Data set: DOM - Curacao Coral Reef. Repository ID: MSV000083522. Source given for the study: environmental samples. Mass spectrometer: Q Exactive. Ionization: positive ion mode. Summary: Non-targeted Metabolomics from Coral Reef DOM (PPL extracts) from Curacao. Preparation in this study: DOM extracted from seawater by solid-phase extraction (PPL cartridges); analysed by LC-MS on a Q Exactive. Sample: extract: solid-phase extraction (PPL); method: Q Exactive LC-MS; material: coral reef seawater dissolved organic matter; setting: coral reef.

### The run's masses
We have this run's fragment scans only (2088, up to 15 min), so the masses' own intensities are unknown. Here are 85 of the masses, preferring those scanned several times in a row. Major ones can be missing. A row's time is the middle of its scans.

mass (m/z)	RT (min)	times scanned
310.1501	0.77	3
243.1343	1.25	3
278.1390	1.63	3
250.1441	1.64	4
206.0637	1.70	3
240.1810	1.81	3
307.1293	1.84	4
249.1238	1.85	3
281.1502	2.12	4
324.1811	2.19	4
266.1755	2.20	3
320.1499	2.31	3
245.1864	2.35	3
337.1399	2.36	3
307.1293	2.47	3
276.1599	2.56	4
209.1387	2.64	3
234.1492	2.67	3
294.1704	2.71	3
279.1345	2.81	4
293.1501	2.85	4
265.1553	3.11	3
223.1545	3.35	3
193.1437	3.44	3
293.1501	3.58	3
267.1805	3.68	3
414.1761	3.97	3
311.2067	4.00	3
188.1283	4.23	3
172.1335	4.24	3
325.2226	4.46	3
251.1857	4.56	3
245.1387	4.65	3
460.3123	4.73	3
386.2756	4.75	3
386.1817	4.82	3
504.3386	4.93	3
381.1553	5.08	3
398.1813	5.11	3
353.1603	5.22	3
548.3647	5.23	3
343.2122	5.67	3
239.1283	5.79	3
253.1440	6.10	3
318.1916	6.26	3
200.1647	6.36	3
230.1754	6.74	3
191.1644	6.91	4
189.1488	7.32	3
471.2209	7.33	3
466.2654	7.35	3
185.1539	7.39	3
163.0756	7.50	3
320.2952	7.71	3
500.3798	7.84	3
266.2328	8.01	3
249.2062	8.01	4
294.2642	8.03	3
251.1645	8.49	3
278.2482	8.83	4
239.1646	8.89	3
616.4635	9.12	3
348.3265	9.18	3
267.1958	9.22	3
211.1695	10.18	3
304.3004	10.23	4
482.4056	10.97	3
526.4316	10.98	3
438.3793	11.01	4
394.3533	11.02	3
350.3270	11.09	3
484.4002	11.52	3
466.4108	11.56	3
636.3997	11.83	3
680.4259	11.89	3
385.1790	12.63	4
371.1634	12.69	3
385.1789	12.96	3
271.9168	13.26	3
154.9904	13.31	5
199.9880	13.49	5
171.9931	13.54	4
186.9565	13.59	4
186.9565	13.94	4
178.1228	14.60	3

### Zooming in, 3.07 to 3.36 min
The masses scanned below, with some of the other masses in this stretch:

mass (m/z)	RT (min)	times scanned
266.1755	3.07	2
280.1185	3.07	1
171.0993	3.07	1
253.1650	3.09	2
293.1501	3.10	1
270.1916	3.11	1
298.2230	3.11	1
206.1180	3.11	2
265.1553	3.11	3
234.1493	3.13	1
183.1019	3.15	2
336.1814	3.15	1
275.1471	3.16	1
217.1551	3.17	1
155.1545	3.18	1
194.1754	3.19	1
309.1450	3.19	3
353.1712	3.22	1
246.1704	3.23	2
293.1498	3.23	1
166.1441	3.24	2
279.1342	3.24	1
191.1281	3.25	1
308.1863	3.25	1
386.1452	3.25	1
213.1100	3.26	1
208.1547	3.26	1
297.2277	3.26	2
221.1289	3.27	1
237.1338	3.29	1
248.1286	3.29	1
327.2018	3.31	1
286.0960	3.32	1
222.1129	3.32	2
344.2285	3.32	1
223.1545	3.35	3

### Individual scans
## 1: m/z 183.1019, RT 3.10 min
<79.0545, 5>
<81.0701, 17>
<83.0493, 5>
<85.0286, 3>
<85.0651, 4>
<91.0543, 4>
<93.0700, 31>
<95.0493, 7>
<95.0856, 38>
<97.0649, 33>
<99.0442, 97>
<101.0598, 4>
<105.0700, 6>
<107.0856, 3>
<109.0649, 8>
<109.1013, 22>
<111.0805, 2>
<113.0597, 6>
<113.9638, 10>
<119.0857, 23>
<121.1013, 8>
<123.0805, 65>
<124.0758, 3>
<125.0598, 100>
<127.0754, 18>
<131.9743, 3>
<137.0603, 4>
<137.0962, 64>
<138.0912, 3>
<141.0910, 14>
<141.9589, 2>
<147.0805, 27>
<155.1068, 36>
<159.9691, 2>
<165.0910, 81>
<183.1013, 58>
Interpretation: The ion is C10H15O3+. (p = 1.00).
Peaks: 79.0545 = C6H7+; 81.0701 = C6H9+; 83.0493 = C5H7O+; 93.0700 = C7H9+; 95.0493 = C6H7O+; 95.0856 = C7H11+; 97.0649 = C6H9O+; 99.0442 = C5H7O2+; 101.0598 = C5H9O2+; 105.0700 = C8H9+; 109.0649 = C7H9O+; 109.1013 = C8H13+; 113.0597 = C6H9O2+; 119.0857 = C9H11+; 121.1013 = C9H13+; 123.0805 = C8H11O+; 125.0598 = C7H9O2+; 127.0754 = C7H11O2+; 137.0962 = C9H13O+; 141.0910 = C8H13O2+; 147.0805 = C10H11O+; 155.1068 = C9H15O2+; 165.0910 = C10H13O2+; 183.1013 = C10H15O3+ precursor

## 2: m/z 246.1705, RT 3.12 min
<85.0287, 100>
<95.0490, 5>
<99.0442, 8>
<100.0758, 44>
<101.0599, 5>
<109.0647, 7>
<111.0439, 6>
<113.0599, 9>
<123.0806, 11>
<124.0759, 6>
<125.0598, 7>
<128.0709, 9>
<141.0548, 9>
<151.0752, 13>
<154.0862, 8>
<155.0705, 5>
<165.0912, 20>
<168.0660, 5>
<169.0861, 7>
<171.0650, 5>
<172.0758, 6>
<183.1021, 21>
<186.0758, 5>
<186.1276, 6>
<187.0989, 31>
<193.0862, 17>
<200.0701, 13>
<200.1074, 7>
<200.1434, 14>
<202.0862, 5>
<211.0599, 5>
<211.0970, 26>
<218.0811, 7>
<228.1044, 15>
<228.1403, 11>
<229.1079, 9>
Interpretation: Ion formula probably C12H24NO4+. (p = 0.84).
Peaks: 85.0287 = C4H5O2+; 95.0490 = C6H7O+; 99.0442 = C5H7O2+; 100.0758 = C5H10NO+; 101.0599 = C5H9O2+; 109.0647 = C7H9O+; 111.0439 = C6H7O2+; 113.0599 = C6H9O2+; 123.0806 = C8H11O+; 124.0759 = C7H10NO+; 125.0598 = C7H9O2+; 128.0709 = C6H10NO2+; 151.0752 = C9H11O2+; 165.0912 = C10H13O2+; 169.0861 = C9H13O3+; 183.1021 = C10H15O3+

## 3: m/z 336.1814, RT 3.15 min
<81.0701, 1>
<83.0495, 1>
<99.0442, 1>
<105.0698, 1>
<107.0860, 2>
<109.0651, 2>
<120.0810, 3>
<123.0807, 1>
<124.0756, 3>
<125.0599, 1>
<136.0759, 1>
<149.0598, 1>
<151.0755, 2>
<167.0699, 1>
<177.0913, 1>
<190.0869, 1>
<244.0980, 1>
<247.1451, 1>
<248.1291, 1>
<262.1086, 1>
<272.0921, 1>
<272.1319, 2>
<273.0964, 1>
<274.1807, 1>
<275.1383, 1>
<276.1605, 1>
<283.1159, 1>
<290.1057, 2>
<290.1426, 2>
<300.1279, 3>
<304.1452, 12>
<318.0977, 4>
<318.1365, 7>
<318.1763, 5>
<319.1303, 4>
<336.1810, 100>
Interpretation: Ion formula probably C18H26NO5+. This scan alone may not settle the call.

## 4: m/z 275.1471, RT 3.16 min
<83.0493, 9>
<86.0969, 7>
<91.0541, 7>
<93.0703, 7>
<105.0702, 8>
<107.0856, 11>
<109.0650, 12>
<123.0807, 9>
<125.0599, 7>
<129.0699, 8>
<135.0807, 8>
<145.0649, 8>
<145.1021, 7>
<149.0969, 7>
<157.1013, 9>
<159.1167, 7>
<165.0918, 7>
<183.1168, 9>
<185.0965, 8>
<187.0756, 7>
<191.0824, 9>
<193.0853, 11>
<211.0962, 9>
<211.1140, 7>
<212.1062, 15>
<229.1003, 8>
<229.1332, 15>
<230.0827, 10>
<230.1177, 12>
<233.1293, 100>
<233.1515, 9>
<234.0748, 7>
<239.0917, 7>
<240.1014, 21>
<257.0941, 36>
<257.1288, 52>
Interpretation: Small ions: 159.1167 C12H15+, 157.1013 C12H13+, 135.0807 C9H11O+, 129.0699 C10H9+, 123.0807 C8H11O+, 109.0650 C7H9O+, 107.0856 C8H11+, 105.0702 C8H9+, 93.0703 C7H9+, 91.0541 C7H7+, 86.0969 C5H12N+, 83.0493 C5H7O+. Formula: undetermined. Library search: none.

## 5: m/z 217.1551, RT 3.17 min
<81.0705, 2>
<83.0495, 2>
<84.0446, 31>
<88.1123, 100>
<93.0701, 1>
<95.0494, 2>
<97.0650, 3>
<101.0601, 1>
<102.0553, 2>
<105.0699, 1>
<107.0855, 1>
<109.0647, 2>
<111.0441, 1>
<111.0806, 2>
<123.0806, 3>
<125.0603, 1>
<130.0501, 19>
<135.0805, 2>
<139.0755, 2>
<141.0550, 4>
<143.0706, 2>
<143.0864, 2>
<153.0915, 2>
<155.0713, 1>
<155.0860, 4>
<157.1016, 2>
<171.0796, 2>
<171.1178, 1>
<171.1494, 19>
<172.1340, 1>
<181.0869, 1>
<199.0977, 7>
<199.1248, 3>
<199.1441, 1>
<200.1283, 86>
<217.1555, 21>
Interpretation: Likely formula C10H20N2O3 ([M+H]+, ion C10H21N2O3+). (p = 0.97).
Chance of each structure for C10H20N2O3 [M+H]+: 0.17 2-amino-5-oxo-5-(pentylamino)pentanoic acid, CCCCCNC(=O)CCC(N)C(=O)O; 0.08 CC(C)CCNC(=O)CCC(N)C(=O)O (in silico); 0.05 2-amino-5-(2-methylbutylamino)-5-oxopentanoic acid, CCC(C)CNC(=O)CCC(N)C(=O)O (in silico); 0.70 something else
Peaks: 84.0446 = C4H6NO+; 88.1123 = C5H14N+; 130.0501 = C5H8NO3+; 171.1494 = C9H19N2O+; 200.1283 = C10H18NO3+; 217.1555 = C10H21N2O3+ precursor

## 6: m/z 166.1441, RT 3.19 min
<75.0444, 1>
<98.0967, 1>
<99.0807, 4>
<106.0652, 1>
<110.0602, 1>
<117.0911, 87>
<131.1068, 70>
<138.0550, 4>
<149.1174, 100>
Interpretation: Likely formula C7H16O3 ([M+NH4]+, ion C7H20NO3+). (p = 0.95).
Peaks: 117.0911 = C6H13O2+; 131.1068 = C7H15O2+; 149.1174 = C7H17O3+

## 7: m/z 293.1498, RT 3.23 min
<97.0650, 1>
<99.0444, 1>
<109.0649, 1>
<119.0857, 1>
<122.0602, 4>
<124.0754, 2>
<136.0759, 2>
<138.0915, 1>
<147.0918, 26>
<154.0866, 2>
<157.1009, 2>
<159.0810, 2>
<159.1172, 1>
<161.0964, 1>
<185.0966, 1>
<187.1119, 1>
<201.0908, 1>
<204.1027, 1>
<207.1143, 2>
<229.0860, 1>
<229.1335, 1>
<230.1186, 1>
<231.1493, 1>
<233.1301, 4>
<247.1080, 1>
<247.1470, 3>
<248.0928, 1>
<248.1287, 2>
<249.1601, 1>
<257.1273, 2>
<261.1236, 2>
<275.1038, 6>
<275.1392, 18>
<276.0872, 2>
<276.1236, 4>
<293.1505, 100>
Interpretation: The ion is C15H21N2O4+. (p = 0.99).
Peaks: 97.0650 = C6H9O+; 99.0444 = C5H7O2+; 109.0649 = C7H9O+; 119.0857 = C9H11+; 122.0602 = C7H8NO+; 124.0754 = C7H10NO+; 136.0759 = C8H10NO+; 138.0915 = C8H12NO+; 147.0918 = C9H11N2+; 154.0866 = C8H12NO2+; 157.1009 = C12H13+; 159.0810 = C11H11O+; 159.1172 = C12H15+; 161.0964 = C11H13O+; 185.0966 = C13H13O+; 187.1119 = C13H15O+; 201.0908 = C13H13O2+; 204.1027 = C12H14NO2+; 229.0860 = C14H13O3+; 229.1335 = C14H17N2O+; 230.1186 = C14H16NO2+; 231.1493 = C14H19N2O+; 247.1080 = C13H15N2O3+; 248.0928 = C13H14NO4+; 248.1287 = C14H18NO3+; 249.1601 = C14H21N2O2+; 261.1236 = C14H17N2O3+; 275.1392 = C15H19N2O3+; 276.1236 = C15H18NO4+; 293.1505 = C15H21N2O4+ precursor

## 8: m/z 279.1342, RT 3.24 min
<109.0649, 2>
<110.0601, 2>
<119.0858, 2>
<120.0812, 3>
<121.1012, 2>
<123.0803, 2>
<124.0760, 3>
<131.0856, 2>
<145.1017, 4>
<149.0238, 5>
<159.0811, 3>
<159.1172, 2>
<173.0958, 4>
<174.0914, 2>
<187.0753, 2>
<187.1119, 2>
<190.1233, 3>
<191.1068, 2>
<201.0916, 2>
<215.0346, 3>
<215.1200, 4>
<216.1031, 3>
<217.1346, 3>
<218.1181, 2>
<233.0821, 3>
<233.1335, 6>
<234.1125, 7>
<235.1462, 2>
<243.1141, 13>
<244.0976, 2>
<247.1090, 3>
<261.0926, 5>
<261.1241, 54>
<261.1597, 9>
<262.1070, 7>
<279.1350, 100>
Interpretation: The ion is C14H19N2O4+. (p = 0.95).
Peaks: 120.0812 = C8H10N+; 121.1012 = C9H13+; 124.0760 = C7H10NO+; 131.0856 = C10H11+; 145.1017 = C11H13+; 149.0238 = C8H5O3+; 159.0811 = C11H11O+; 173.0958 = C12H13O+; 187.0753 = C12H11O2+; 187.1119 = C13H15O+; 190.1233 = C12H16NO+; 191.1068 = C12H15O2+; 217.1346 = C13H17N2O+; 218.1181 = C13H16NO2+; 234.1125 = C13H16NO3+; 244.0976 = C14H14NO3+; 261.1241 = C14H17N2O3+; 262.1070 = C14H16NO4+; 279.1350 = C14H19N2O4+ precursor

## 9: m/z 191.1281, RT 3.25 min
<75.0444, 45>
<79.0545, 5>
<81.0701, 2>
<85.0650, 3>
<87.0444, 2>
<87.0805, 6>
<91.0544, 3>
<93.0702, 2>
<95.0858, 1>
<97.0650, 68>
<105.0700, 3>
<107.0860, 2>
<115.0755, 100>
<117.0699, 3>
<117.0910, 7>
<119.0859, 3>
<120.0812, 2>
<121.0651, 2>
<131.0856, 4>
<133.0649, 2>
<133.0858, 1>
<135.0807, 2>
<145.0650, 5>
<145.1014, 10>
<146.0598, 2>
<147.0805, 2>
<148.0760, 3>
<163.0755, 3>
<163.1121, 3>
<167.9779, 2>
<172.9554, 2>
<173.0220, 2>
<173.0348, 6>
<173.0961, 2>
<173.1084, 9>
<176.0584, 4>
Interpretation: The ion is C9H19O4+. (p = 1.00).
Peaks: 75.0444 = C3H7O2+; 79.0545 = C6H7+; 87.0805 = C5H11O+; 97.0650 = C6H9O+; 115.0755 = C6H11O2+; 117.0910 = C6H13O2+

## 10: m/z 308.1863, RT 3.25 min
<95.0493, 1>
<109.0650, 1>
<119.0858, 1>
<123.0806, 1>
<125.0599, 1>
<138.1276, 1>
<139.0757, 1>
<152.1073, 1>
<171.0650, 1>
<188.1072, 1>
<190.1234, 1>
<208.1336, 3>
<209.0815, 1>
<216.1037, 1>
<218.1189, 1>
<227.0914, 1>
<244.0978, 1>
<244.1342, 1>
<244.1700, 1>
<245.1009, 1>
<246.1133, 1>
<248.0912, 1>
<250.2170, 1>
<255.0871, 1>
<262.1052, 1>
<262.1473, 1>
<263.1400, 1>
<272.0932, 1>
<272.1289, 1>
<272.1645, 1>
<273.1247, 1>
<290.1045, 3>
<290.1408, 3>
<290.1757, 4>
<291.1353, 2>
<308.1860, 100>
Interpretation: The ion is C17H26NO4+. (p = 0.90).
Peaks: 95.0493 = C6H7O+; 109.0650 = C7H9O+; 119.0858 = C9H11+; 123.0806 = C8H11O+; 125.0599 = C7H9O2+; 138.1276 = C9H16N+; 139.0757 = C8H11O2+; 152.1073 = C9H14NO+; 171.0650 = C8H11O4+; 188.1072 = C12H14NO+; 190.1234 = C12H16NO+; 208.1336 = C12H18NO2+; 209.0815 = C11H13O4+; 244.1342 = C15H18NO2+; 244.1700 = C16H22NO+; 246.1133 = C14H16NO3+; 272.1645 = C17H22NO2+; 290.1757 = C17H24NO3+; 308.1860 = C17H26NO4+ precursor

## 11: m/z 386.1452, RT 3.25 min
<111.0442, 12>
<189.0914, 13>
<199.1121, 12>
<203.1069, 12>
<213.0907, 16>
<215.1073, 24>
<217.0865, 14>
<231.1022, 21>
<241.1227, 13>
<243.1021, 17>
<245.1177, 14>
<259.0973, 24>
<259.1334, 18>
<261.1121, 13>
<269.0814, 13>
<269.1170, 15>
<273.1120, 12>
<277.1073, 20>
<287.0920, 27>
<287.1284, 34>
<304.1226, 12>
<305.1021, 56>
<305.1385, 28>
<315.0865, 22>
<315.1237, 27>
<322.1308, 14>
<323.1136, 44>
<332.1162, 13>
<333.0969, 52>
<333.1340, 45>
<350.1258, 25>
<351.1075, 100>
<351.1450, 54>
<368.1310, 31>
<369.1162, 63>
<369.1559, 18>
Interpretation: Likely formula C17H20O9 ([M+NH4]+, ion C17H24NO9+). (p = 0.94).
Peaks: 111.0442 = C6H7O2+; 189.0914 = C12H13O2+; 199.1121 = C14H15O+; 203.1069 = C13H15O2+; 213.0907 = C14H13O2+; 215.1073 = C14H15O2+; 217.0865 = C13H13O3+; 231.1022 = C14H15O3+; 241.1227 = C16H17O2+; 243.1021 = C15H15O3+; 245.1177 = C15H17O3+; 259.0973 = C15H15O4+; 259.1334 = C16H19O3+; 261.1121 = C15H17O4+; 269.0814 = C16H13O4+; 273.1120 = C16H17O4+; 277.1073 = C15H17O5+; 287.0920 = C16H15O5+; 305.1021 = C16H17O6+; 315.0865 = C17H15O6+; 323.1136 = C16H19O7+; 333.0969 = C17H17O7+; 351.1075 = C17H19O8+

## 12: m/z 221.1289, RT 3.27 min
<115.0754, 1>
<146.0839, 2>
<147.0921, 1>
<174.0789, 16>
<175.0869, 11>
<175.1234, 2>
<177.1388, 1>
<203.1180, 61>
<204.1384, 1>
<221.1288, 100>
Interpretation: Likely formula C12H16N2O2 ([M+H]+, ion C12H17N2O2+). (p = 0.93).
Peaks: 174.0789 = C10H10N2O+•; 175.0869 = C10H11N2O+; 203.1180 = C12H15N2O+; 221.1288 = C12H17N2O2+ precursor

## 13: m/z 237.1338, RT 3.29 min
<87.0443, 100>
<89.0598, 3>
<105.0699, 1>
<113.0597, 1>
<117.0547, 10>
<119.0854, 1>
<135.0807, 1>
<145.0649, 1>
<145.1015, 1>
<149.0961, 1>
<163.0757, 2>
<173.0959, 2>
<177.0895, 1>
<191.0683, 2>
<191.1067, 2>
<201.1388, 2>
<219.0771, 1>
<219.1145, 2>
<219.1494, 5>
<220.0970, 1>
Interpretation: Likely formula C10H20O6 ([M+H]+, ion C10H21O6+). (p = 0.96).
Chance of each structure for C10H20O6 [M+H]+: 0.13 2-[2-[2-(2-hydroxyethoxy)ethoxy]ethoxy]ethyl acetate, CC(=O)OCCOCCOCCOCCO (in silico); 0.87 something else
Peaks: 87.0443 = C4H7O2+; 117.0547 = C5H9O3+

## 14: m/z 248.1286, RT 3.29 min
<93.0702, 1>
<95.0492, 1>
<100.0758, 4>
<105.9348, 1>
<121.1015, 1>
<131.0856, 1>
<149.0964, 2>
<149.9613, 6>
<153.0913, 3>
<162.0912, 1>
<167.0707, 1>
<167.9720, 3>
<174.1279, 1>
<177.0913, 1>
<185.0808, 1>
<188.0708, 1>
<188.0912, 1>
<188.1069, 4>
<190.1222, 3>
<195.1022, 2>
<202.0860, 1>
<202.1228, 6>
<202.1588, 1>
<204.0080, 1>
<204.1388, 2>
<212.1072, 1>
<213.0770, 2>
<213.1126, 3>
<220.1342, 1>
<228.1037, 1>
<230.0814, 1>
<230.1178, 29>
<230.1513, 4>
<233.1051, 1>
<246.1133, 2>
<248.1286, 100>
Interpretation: The ion is C14H18NO3+. (p = 1.00).
Peaks: 100.0758 = C5H10NO+; 131.0856 = C10H11+; 149.0964 = C10H13O+; 153.0913 = C9H13O2+; 167.0707 = C9H11O3+; 188.1069 = C12H14NO+; 190.1222 = C12H16NO+; 195.1022 = C11H15O3+; 202.1228 = C13H16NO+; 204.1388 = C13H18NO+; 230.1178 = C14H16NO2+; 248.1286 = C14H18NO3+ precursor

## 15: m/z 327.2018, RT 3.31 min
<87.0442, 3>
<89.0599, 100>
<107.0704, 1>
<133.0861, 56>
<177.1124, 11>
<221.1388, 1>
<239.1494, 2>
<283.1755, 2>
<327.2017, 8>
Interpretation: The ion is C14H31O8+. (p = 1.00).
Peaks: 89.0599 = C4H9O2+; 133.0861 = C6H13O3+; 177.1124 = C8H17O4+; 327.2017 = C14H31O8+ precursor

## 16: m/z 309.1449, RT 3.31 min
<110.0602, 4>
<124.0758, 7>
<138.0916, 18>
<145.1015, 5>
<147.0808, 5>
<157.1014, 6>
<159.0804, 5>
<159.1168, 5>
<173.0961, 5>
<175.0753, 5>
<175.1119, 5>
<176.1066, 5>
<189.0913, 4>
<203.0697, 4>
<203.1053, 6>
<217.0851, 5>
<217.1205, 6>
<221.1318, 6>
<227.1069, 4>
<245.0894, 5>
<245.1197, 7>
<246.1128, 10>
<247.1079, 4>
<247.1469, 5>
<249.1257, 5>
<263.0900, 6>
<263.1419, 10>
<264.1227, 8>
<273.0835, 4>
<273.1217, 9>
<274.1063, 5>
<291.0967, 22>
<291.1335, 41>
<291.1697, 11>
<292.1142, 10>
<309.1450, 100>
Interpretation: The ion is C15H21N2O5+. (p = 0.95).
Peaks: 110.0602 = C6H8NO+; 124.0758 = C7H10NO+; 138.0916 = C8H12NO+; 145.1015 = C11H13+; 147.0808 = C10H11O+; 157.1014 = C12H13+; 159.0804 = C11H11O+; 159.1168 = C12H15+; 173.0961 = C12H13O+; 175.0753 = C11H11O2+; 175.1119 = C12H15O+; 176.1066 = C11H14NO+; 189.0913 = C12H13O2+; 203.0697 = C12H11O3+; 217.0851 = C13H13O3+; 246.1128 = C14H16NO3+; 247.1079 = C13H15N2O3+; 264.1227 = C14H18NO4+; 291.1335 = C15H19N2O4+; 309.1450 = C15H21N2O5+ precursor

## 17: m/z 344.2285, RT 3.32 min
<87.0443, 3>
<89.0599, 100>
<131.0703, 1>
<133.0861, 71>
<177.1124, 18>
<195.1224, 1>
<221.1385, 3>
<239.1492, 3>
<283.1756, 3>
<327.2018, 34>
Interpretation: C14H30O8, seen as [M+NH4]+; assigned to heptaethylene glycol, OCCOCCOCCOCCOCCOCCOCCO. (p = 0.96).
Chance of each structure for C14H30O8 [M+NH4]+: 0.96 heptaethylene glycol, OCCOCCOCCOCCOCCOCCOCCO; 0.04 something else
Peaks: 89.0599 = C4H9O2+ from *CCOCCO; 133.0861 = C6H13O3+ from *CCOCCOCCO; 177.1124 = C8H17O4+ from *CCOCCOCCOCCO; 327.2018 = C14H31O8+

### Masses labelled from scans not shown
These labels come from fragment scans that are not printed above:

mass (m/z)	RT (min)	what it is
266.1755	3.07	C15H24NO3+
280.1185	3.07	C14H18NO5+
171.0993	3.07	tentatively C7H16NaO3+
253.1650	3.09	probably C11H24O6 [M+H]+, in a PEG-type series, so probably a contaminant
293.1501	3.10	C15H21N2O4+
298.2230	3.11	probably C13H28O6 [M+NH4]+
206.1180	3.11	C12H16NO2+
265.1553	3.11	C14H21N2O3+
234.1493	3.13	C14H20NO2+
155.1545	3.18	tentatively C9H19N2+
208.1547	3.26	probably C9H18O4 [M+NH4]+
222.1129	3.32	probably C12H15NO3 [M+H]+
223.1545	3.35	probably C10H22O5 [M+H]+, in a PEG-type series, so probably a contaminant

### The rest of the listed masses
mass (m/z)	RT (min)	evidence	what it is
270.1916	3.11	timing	probably [M+NH4]+ of the molecule that gives 253.1650 (C11H24O6), in a PEG-type series, so probably a contaminant
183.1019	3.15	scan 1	C10H15O3+
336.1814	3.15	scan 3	tentatively C18H26NO5+
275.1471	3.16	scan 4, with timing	probably [M+Na]+ of the molecule that gives 253.1650 (C11H24O6), in a PEG-type series, so probably a contaminant
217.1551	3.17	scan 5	probably C10H20N2O3 [M+H]+
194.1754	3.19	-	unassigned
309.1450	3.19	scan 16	C15H21N2O5+
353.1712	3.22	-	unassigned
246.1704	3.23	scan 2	tentatively C12H24NO4+
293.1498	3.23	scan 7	C15H21N2O4+
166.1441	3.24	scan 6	probably C7H16O3 [M+NH4]+
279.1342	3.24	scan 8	C14H19N2O4+
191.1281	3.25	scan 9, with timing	probably [M+H]+ of the molecule that gives 208.1547 (C9H18O4)
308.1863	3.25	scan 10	C17H26NO4+
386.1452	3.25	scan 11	probably C17H20O9 [M+NH4]+
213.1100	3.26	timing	probably [M+Na]+ of the molecule that gives 208.1547 (C9H18O4)
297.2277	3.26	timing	probably [2M+H]+ of the molecule that gives 166.1441 (C7H16O3)
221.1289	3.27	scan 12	probably C12H16N2O2 [M+H]+
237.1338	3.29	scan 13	probably C10H20O6 [M+H]+
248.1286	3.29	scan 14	C14H18NO3+
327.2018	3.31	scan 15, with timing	probably [M+H]+ of the molecule that gives 344.2285 (heptaethylene glycol), usually a lab contaminant
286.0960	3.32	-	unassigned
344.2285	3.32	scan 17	heptaethylene glycol, C14H30O8 [M+NH4]+, usually a lab contaminant

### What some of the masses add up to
- At 3.09 min, 3 masses probably come from one molecule, C11H24O6, in a PEG-type series, so probably a contaminant: 253.1650 [M+H]+, 275.1471 [M+Na]+ and 270.1916 [M+NH4]+.
- At 3.24 min, 2 masses probably come from one molecule, C7H16O3: 166.1441 [M+NH4]+ and 297.2277 [2M+H]+.
- At 3.26 min, 3 masses probably come from one molecule, C9H18O4: 208.1547 [M+NH4]+, 191.1281 [M+H]+ and 213.1100 [M+Na]+.
- At 3.32 min, 2 masses probably come from one molecule, heptaethylene glycol (C14H30O8), usually a lab contaminant: 344.2285 [M+NH4]+ and 327.2018 [M+H]+.